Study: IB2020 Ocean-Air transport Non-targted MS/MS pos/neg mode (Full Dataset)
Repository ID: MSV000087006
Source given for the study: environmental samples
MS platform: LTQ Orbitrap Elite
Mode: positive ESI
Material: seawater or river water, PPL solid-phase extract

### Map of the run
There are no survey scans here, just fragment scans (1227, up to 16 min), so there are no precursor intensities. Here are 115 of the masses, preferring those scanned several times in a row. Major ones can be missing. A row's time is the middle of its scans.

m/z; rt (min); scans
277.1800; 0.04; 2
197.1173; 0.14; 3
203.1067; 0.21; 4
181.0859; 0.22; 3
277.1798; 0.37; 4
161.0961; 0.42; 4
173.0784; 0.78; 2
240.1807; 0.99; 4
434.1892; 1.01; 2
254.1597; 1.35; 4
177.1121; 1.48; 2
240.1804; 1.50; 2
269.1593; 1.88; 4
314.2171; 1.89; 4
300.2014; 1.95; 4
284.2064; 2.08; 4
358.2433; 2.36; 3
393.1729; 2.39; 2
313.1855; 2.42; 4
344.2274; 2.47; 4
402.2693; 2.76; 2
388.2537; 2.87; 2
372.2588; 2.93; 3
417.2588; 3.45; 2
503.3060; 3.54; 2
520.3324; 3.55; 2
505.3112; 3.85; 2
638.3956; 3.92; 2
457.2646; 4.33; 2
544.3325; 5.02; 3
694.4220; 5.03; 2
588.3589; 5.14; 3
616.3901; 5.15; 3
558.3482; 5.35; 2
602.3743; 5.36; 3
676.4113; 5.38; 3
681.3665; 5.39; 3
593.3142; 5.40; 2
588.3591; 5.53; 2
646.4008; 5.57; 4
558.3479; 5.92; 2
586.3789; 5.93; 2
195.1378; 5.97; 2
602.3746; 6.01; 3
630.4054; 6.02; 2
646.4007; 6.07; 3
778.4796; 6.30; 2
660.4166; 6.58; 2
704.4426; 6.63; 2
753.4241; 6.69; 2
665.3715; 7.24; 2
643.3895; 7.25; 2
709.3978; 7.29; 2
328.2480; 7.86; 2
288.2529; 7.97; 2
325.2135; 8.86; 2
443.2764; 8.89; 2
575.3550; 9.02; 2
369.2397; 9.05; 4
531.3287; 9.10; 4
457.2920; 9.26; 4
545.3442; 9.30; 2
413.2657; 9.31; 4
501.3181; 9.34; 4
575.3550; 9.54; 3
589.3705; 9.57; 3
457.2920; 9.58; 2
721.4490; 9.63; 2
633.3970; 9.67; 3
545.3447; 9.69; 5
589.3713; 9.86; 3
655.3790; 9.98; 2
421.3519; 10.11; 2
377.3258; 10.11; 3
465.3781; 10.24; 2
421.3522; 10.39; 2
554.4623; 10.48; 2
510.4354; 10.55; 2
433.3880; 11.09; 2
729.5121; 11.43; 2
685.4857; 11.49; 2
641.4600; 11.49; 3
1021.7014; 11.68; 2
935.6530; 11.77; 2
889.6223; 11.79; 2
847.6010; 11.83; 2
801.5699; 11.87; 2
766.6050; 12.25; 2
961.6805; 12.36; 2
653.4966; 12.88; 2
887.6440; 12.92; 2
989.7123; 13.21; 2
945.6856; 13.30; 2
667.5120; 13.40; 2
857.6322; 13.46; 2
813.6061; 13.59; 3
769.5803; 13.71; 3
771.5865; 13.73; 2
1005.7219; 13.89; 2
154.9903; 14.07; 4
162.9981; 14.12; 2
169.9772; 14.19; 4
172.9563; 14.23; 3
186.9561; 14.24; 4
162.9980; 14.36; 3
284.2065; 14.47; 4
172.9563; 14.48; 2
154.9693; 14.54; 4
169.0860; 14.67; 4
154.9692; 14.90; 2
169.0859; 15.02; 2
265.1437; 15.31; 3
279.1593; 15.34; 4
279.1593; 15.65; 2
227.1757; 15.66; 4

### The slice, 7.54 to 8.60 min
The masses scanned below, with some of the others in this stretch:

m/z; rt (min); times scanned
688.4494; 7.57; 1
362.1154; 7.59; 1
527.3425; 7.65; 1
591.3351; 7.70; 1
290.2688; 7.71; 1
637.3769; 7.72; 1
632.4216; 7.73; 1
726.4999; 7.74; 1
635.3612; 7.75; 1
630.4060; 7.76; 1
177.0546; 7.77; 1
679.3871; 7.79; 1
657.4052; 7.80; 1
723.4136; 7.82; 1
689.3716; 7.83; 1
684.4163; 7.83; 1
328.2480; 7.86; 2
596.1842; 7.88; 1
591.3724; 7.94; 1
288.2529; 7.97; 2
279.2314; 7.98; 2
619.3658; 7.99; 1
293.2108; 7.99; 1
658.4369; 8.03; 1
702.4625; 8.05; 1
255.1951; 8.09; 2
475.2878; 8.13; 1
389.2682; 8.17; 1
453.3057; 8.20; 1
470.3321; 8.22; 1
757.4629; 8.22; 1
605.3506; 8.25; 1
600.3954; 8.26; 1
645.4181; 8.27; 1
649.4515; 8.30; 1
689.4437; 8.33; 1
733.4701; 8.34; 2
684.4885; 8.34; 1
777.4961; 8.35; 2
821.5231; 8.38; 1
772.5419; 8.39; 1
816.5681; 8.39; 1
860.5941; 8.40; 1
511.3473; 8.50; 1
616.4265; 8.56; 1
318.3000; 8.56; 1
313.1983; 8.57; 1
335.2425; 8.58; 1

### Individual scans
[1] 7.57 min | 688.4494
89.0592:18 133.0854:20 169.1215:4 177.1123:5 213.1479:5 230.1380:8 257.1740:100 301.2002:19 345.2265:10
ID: Low-mass fragments fit 89.0592 C4H9O2+. Possible markers: 89.0592 (polyethylene glycol unit).

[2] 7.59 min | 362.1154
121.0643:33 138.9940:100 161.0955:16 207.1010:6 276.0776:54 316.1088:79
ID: Level 2: bezafibrate | C19H20ClNO4 | [M+H]+ | CC(C)(Oc1ccc(CCNC(=O)c2ccc(Cl)cc2)cc1)C(=O)O.
Fragment ions: m/z 316.1088 C18H19ClNO2+ loss of CH2O2; m/z 276.0776 C15H15ClNO2+ loss of C4H6O2; m/z 207.1010 C12H15O3+ loss of C7H6ClNO; m/z 161.0955 C11H13O+; m/z 138.9940 C7H4ClO+; m/z 121.0643 C8H9O+

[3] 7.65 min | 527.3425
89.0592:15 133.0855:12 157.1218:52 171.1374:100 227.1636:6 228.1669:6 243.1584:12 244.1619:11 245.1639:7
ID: Best ion formula, uncertain: C25H51O11+. This ion alone may not settle the call. Estimated probability 0.65.
Fragment ions: m/z 243.1584 C13H23O4+; m/z 227.1636 C13H23O3+; m/z 171.1374 C10H19O2+; m/z 157.1218 C9H17O2+; m/z 89.0592 C4H9O2+

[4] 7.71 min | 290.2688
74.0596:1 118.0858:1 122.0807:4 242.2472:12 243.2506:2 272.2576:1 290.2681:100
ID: Likely formula C16H35NO3 ([M+H]+, ion C16H36NO3+). Estimated probability 0.79.
Fragment ions: m/z 290.2681 precursor; m/z 272.2576 C16H34NO2+ loss of H2O; m/z 242.2472 C15H32NO+ loss of CH4O2; m/z 122.0807 C4H12NO3+ loss of C12H24; m/z 118.0858 C5H12NO2+ loss of C11H24O; m/z 74.0596 C3H8NO+
Possible structures for C16H35NO3 [M+H]+ (probability): N,N-bis(2-hydroxyethyl)dodecan-1-amine oxide, CCCCCCCCCCCC[N+]([O-])(CCO)CCO (46%); other (54%)

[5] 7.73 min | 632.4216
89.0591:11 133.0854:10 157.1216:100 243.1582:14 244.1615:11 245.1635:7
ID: Tentatively CCCCCCC(=O)OCCOCCOCCOCCOCCOCCOCCOCCOCCOCCOCCO (C29H58O13, [M+NH4]+). Estimated probability 0.50.
Fragment ions: m/z 243.1582 C13H23O4+; m/z 157.1216 C9H17O2+; m/z 89.0591 C4H9O2+
Possible structures for C29H58O13 [M+NH4]+ (probability): CCCCCCC(=O)OCCOCCOCCOCCOCCOCCOCCOCCOCCOCCOCCO (50%); other (50%)

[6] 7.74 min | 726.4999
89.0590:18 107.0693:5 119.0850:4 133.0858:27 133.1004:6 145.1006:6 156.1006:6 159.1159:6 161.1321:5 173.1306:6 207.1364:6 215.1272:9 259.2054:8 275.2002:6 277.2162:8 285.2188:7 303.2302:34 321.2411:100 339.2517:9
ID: Low-mass fragments fit 161.1321 C12H17+, 159.1159 C12H15+, 145.1006 C11H13+, 89.0590 C4H9O2+. Possible markers: 89.0590 (polyethylene glycol unit).

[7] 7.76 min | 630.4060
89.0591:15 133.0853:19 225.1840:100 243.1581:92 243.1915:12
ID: Likely formula C29H56O13 ([M+NH4]+, ion C29H60NO13+). Estimated probability 0.87.
Fragment ions: m/z 243.1581 C13H23O4+; m/z 225.1840 C14H25O2+; m/z 89.0591 C4H9O2+

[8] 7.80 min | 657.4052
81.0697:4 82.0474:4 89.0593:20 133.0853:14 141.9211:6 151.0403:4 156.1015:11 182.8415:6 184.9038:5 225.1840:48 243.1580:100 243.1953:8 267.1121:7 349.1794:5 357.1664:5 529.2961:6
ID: Best ion formula, uncertain: C31H61O14+. Estimated probability 0.71.
Fragment ions: m/z 243.1953 C14H27O3+; m/z 243.1580 C13H23O4+; m/z 225.1840 C14H25O2+; m/z 89.0593 C4H9O2+; m/z 81.0697 C6H9+

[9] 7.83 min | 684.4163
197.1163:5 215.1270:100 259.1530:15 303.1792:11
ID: Unknown.

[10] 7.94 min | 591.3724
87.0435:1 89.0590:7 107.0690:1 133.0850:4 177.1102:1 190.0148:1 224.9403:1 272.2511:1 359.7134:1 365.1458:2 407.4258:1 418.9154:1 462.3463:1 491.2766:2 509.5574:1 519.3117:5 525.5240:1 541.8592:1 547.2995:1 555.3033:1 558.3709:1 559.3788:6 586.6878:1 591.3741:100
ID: Low-mass fragments fit 89.0590 C4H9O2+, 87.0435 C4H7O2+. Possible markers: 89.0590 (polyethylene glycol unit).

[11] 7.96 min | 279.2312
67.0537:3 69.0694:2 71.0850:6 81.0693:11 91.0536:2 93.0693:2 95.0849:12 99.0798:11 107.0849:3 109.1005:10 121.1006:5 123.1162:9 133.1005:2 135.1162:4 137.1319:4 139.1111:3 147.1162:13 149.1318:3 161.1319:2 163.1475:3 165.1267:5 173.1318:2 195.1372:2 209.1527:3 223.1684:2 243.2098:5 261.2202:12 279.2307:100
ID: Ion formula C18H31O2+; adduct and structure open. Estimated probability 1.00.
Fragment ions: m/z 279.2307 precursor; m/z 261.2202 C18H29O+ loss of H2O; m/z 243.2098 C18H27+ loss of 2 H2O; m/z 223.1684 C14H23O2+ loss of C4H8; m/z 209.1527 C13H21O2+ loss of C5H10; m/z 195.1372 C12H19O2+ loss of C6H12; m/z 165.1267 C11H17O+ loss of C7H14O; m/z 163.1475 C12H19+ loss of C6H12O2; m/z 161.1319 C12H17+ loss of C6H14O2; m/z 149.1318 C11H17+ loss of C7H14O2; m/z 147.1162 C11H15+ loss of C7H16O2; m/z 139.1111 C9H15O+ loss of C9H16O; m/z 137.1319 C10H17+ loss of C8H14O2; m/z 135.1162 C10H15+ loss of C8H16O2; m/z 123.1162 C9H15+ loss of C9H16O2; m/z 121.1006 C9H13+ loss of C9H18O2; m/z 109.1005 C8H13+ loss of C10H18O2; m/z 107.0849 C8H11+ loss of C10H20O2; m/z 99.0798 C6H11O+ loss of C12H20O; m/z 95.0849 C7H11+ loss of C11H20O2; m/z 93.0693 C7H9+ loss of C11H22O2; m/z 91.0536 C7H7+ loss of C11H24O2; m/z 81.0693 C6H9+ loss of C12H22O2; m/z 71.0850 C5H11+; m/z 69.0694 C5H9+; m/z 67.0537 C5H7+

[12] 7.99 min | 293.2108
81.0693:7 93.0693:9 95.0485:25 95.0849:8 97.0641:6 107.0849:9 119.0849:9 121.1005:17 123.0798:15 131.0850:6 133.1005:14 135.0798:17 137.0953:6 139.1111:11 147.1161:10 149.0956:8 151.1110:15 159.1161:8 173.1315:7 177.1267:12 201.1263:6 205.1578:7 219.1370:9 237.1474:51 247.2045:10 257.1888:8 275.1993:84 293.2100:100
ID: Ion formula C18H29O3+; adduct and structure open. Estimated probability 1.00.
Fragment ions: m/z 293.2100 precursor; m/z 275.1993 C18H27O2+ loss of H2O; m/z 257.1888 C18H25O+ loss of 2 H2O; m/z 247.2045 C17H27O+ loss of CH2O2; m/z 237.1474 C14H21O3+ loss of C4H8; m/z 219.1370 C14H19O2+ loss of C4H10O; m/z 205.1578 C14H21O+ loss of C4H8O2; m/z 177.1267 C12H17O+ loss of C6H12O2; m/z 173.1315 C13H17+ loss of C5H12O3; m/z 159.1161 C12H15+ loss of C6H14O3; m/z 151.1110 C10H15O+ loss of C8H14O2; m/z 149.0956 C10H13O+ loss of C8H16O2; m/z 147.1161 C11H15+ loss of C7H14O3; m/z 139.1111 C9H15O+ loss of C9H14O2; m/z 137.0953 C9H13O+ loss of C9H16O2; m/z 135.0798 C9H11O+ loss of C9H18O2; m/z 131.0850 C10H11+ loss of C8H18O3; m/z 123.0798 C8H11O+ loss of C10H18O2; m/z 121.1005 C9H13+ loss of C9H16O3; m/z 119.0849 C9H11+ loss of C9H18O3; m/z 107.0849 C8H11+ loss of C10H18O3; m/z 97.0641 C6H9O+ loss of C12H20O2; m/z 95.0849 C7H11+ loss of C11H18O3; m/z 95.0485 C6H7O+ loss of C12H22O2; m/z 93.0693 C7H9+; m/z 81.0693 C6H9+
Possible structures for C18H28O3 [M+H]+ (probability): FA 18:4+1O, CCC=CCC1C(=O)C=CC1CCCCCCCC(=O)O (16%); 11-[3-[(Z)-pent-2-enyl]oxiren-2-yl]undec-9-enoic acid, CCC=CCC1=C(CC=CCCCCCCCC(=O)O)O1 (4%); 8-[5-[(E)-hex-1-enyl]furan-2-yl]octanoic acid, CCCCC=Cc1ccc(CCCCCCCC(=O)O)o1 (3%); other (77%)

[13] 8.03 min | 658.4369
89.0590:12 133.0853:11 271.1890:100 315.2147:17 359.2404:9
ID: Best ion formula, uncertain: C31H64NO13+. The call may need more than this one scan. Estimated probability 0.55.
Fragment ions: m/z 359.2404 C19H35O6+; m/z 315.2147 C17H31O5+; m/z 271.1890 C15H27O4+; m/z 89.0590 C4H9O2+

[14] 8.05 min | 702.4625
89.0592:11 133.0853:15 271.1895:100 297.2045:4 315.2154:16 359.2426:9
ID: Low-mass fragments fit 89.0592 C4H9O2+.

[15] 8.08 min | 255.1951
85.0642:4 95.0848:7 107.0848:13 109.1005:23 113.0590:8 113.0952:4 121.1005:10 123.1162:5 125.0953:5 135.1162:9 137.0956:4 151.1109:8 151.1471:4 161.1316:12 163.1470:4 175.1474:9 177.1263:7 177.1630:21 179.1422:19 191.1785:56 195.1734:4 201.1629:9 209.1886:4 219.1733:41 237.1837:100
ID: Ion formula C15H27O3+; adduct and structure open. Estimated probability 1.00.
Fragment ions: m/z 237.1837 C15H25O2+ loss of H2O; m/z 219.1733 C15H23O+ loss of 2 H2O; m/z 209.1886 C14H25O+ loss of CH2O2; m/z 201.1629 C15H21+ loss of 3 H2O; m/z 195.1734 C13H23O+ loss of C2H4O2; m/z 191.1785 C14H23+ loss of CH2O2 + H2O; m/z 179.1422 C12H19O+ loss of C3H8O2; m/z 177.1630 C13H21+ loss of C2H6O3; m/z 177.1263 C12H17O+; m/z 175.1474 C13H19+; m/z 163.1470 C12H19+ loss of C3H8O3; m/z 161.1316 C12H17+; m/z 151.1471 C11H19+ loss of C4H8O3; m/z 151.1109 C10H15O+ loss of C5H12O2; m/z 137.0956 C9H13O+ loss of C6H14O2; m/z 135.1162 C10H15+ loss of C5H12O3; m/z 125.0953 C8H13O+ loss of C7H14O2; m/z 123.1162 C9H15+ loss of C6H12O3; m/z 121.1005 C9H13+ loss of C6H14O3; m/z 113.0952 C7H13O+ loss of C8H14O2; m/z 113.0590 C6H9O2+ loss of C9H18O; m/z 109.1005 C8H13+ loss of C7H14O3; m/z 107.0848 C8H11+ loss of C7H16O3; m/z 95.0848 C7H11+ loss of C8H16O3; m/z 85.0642 C5H9O+ loss of C10H18O2

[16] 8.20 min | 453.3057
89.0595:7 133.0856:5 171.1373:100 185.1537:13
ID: Likely formula C22H44O9 ([M+H]+, ion C22H45O9+). A better scan would help confirm this. Estimated probability 0.91.
Fragment ions: m/z 185.1537 C11H21O2+; m/z 171.1373 C10H19O2+; m/z 89.0595 C4H9O2+

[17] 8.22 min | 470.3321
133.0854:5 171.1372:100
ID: Appears at about the same time as scan 16, and together they fit one molecule, C22H44O9, as [M+H]+ there and [M+NH4]+ here. [M+NH4]+ of C22H44O9, probably CCCCCCCC(=O)OCCOCCOCCOCCOCCOCCOCCO. Estimated probability 0.73. Class: Fatty Acyls.
Fragment ions: m/z 171.1372 C10H19O2+
Possible structures for C22H44O9 [M+NH4]+ (probability): CCCCCCCC(=O)OCCOCCOCCOCCOCCOCCOCCO (73%); other (27%)

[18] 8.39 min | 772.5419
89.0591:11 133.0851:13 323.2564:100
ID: Low-mass fragments fit 89.0591 C4H9O2+.

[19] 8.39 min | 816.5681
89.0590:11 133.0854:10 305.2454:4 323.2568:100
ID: Best ion formula, uncertain: C40H82NO15+. The call may need more than this one scan. Estimated probability 0.63.
Fragment ions: m/z 323.2568 C20H35O3+; m/z 305.2454 C20H33O2+; m/z 89.0590 C4H9O2+
Possible structures for C40H78O15 [M+NH4]+ (probability): CCCCCCCC(=O)OCCOCCOCCOCCOCCOCCOCCOCCOCCOCCOCCOCCOC(=O)CCCCCCC (23%); CCCCCCCCCC(=O)OCCOCCOCCOCCOCCOCCOCCOCCOCCOCCOCCOCCOC(=O)CCCCC (6%); CCCCC(CC)C(=O)OCCOCCOCCOCCOCCOCCOCCOCCOCCOCCOCCOCCOC(=O)C(CC)CCCC (6%); CCCCCCCC(=O)OCCOCCOCCOCCOCCOCCOCCOCCOCCOCCOCCOCCOC(=O)C(CC)CCCC (5%); other (60%)

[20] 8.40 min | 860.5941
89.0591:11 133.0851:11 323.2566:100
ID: Low-mass fragments fit 89.0591 C4H9O2+.

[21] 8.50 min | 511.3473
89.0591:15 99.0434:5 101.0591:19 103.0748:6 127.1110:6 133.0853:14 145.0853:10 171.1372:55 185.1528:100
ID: Ion formula C25H51O10+; adduct and structure open. Estimated probability 0.99.
Fragment ions: m/z 185.1528 C11H21O2+; m/z 171.1372 C10H19O2+; m/z 145.0853 C7H13O3+; m/z 127.1110 C8H15O+; m/z 103.0748 C5H11O2+; m/z 101.0591 C5H9O2+; m/z 99.0434 C5H7O2+; m/z 89.0591 C4H9O2+

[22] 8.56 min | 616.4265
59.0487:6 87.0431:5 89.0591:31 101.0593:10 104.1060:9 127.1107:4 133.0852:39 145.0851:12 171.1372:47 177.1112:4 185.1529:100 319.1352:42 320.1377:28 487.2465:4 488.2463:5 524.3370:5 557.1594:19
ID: Low-mass fragments fit 171.1372 C10H19O2+, 145.0851 C7H13O3+, 104.1060 C5H14NO+, 101.0593 C5H9O2+, 89.0591 C4H9O2+, 59.0487 C3H7O+. Possible markers: 89.0591 (polyethylene glycol unit).

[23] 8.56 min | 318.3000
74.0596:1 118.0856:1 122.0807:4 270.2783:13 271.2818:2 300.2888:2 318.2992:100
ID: Ion formula C18H40NO3+; adduct and structure open. Estimated probability 0.99.
Fragment ions: m/z 318.2992 precursor; m/z 300.2888 C18H38NO2+ loss of H2O; m/z 270.2783 C17H36NO+ loss of CH4O2; m/z 122.0807 C4H12NO3+ loss of C14H28; m/z 118.0856 C5H12NO2+; m/z 74.0596 C3H8NO+
Possible structures for C18H39NO3 [M+H]+ (probability): N,N-bis(2-hydroxyethyl)tetradecan-1-amine oxide, CCCCCCCCCCCCCC[N+]([O-])(CCO)CCO (27%); other (73%)

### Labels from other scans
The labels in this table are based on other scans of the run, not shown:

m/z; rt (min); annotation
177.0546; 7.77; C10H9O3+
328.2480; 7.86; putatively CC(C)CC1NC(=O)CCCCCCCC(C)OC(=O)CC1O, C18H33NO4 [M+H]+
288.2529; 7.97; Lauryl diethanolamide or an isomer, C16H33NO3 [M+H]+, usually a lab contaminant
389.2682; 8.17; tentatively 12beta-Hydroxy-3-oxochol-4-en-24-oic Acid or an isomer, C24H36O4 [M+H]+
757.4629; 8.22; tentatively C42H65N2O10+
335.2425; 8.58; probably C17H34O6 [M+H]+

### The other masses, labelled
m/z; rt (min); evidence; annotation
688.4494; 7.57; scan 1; unknown
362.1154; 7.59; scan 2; putatively bezafibrate, C19H20ClNO4 [M+H]+
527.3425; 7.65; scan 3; tentatively C25H51O11+
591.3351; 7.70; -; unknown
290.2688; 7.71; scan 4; probably C16H35NO3 [M+H]+
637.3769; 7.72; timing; probably [M+Na]+ of the molecule that gives 632.4216 (C29H58O13), usually a lab contaminant
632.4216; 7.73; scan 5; tentatively CCCCCCC(=O)OCCOCCOCCOCCOCCOCCOCCOCCOCCOCCOCCO, C29H58O13 [M+NH4]+, usually a lab contaminant
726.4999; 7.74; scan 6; unknown
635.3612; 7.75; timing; probably [M+Na]+ of the molecule that gives 630.4060 (C29H56O13)
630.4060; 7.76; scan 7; probably C29H56O13 [M+NH4]+
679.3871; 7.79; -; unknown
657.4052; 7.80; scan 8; tentatively C31H61O14+
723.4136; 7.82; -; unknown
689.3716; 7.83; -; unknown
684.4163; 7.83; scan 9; unknown
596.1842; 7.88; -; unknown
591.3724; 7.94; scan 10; unknown
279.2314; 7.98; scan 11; C18H31O2+
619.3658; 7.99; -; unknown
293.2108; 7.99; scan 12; C18H29O3+
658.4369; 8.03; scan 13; tentatively C31H64NO13+
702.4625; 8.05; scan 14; unknown
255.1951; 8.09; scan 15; C15H27O3+
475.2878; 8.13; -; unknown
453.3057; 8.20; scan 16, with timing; probably [M+H]+ of the molecule that gives 470.3321 (likely CCCCCCCC(=O)OCCOCCOCCOCCOCCOCCOCCO), usually a lab contaminant
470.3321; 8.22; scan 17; likely CCCCCCCC(=O)OCCOCCOCCOCCOCCOCCOCCO, C22H44O9 [M+NH4]+, usually a lab contaminant
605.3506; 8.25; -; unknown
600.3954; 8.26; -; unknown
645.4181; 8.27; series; likely a PEG-type polymer or detergent, one of a series with steps of C2H4O
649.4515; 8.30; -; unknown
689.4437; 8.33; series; likely a PEG-type polymer or detergent, one of a series with steps of C2H4O
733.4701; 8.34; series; likely a PEG-type polymer or detergent, one of a series with steps of C2H4O
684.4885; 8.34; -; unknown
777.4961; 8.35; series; likely a PEG-type polymer or detergent, one of a series with steps of C2H4O
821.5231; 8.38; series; likely a PEG-type polymer or detergent, one of a series with steps of C2H4O
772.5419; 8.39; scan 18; unknown
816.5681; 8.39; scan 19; tentatively C40H82NO15+
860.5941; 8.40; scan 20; unknown
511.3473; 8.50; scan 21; C25H51O10+
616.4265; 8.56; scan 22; unknown
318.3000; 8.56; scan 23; C18H40NO3+
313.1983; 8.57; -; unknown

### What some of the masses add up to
- At 7.73 min, 2 masses probably come from one molecule, tentatively CCCCCCC(=O)OCCOCCOCCOCCOCCOCCOCCOCCOCCOCCOCCO (C29H58O13), usually a lab contaminant: 632.4216 [M+NH4]+ and 637.3769 [M+Na]+.
- At 7.76 min, 2 masses probably come from one molecule, C29H56O13: 630.4060 [M+NH4]+ and 635.3612 [M+Na]+.
- At 8.22 min, 2 masses probably come from one molecule, likely CCCCCCCC(=O)OCCOCCOCCOCCOCCOCCOCCO (C22H44O9), usually a lab contaminant: 470.3321 [M+NH4]+ and 453.3057 [M+H]+.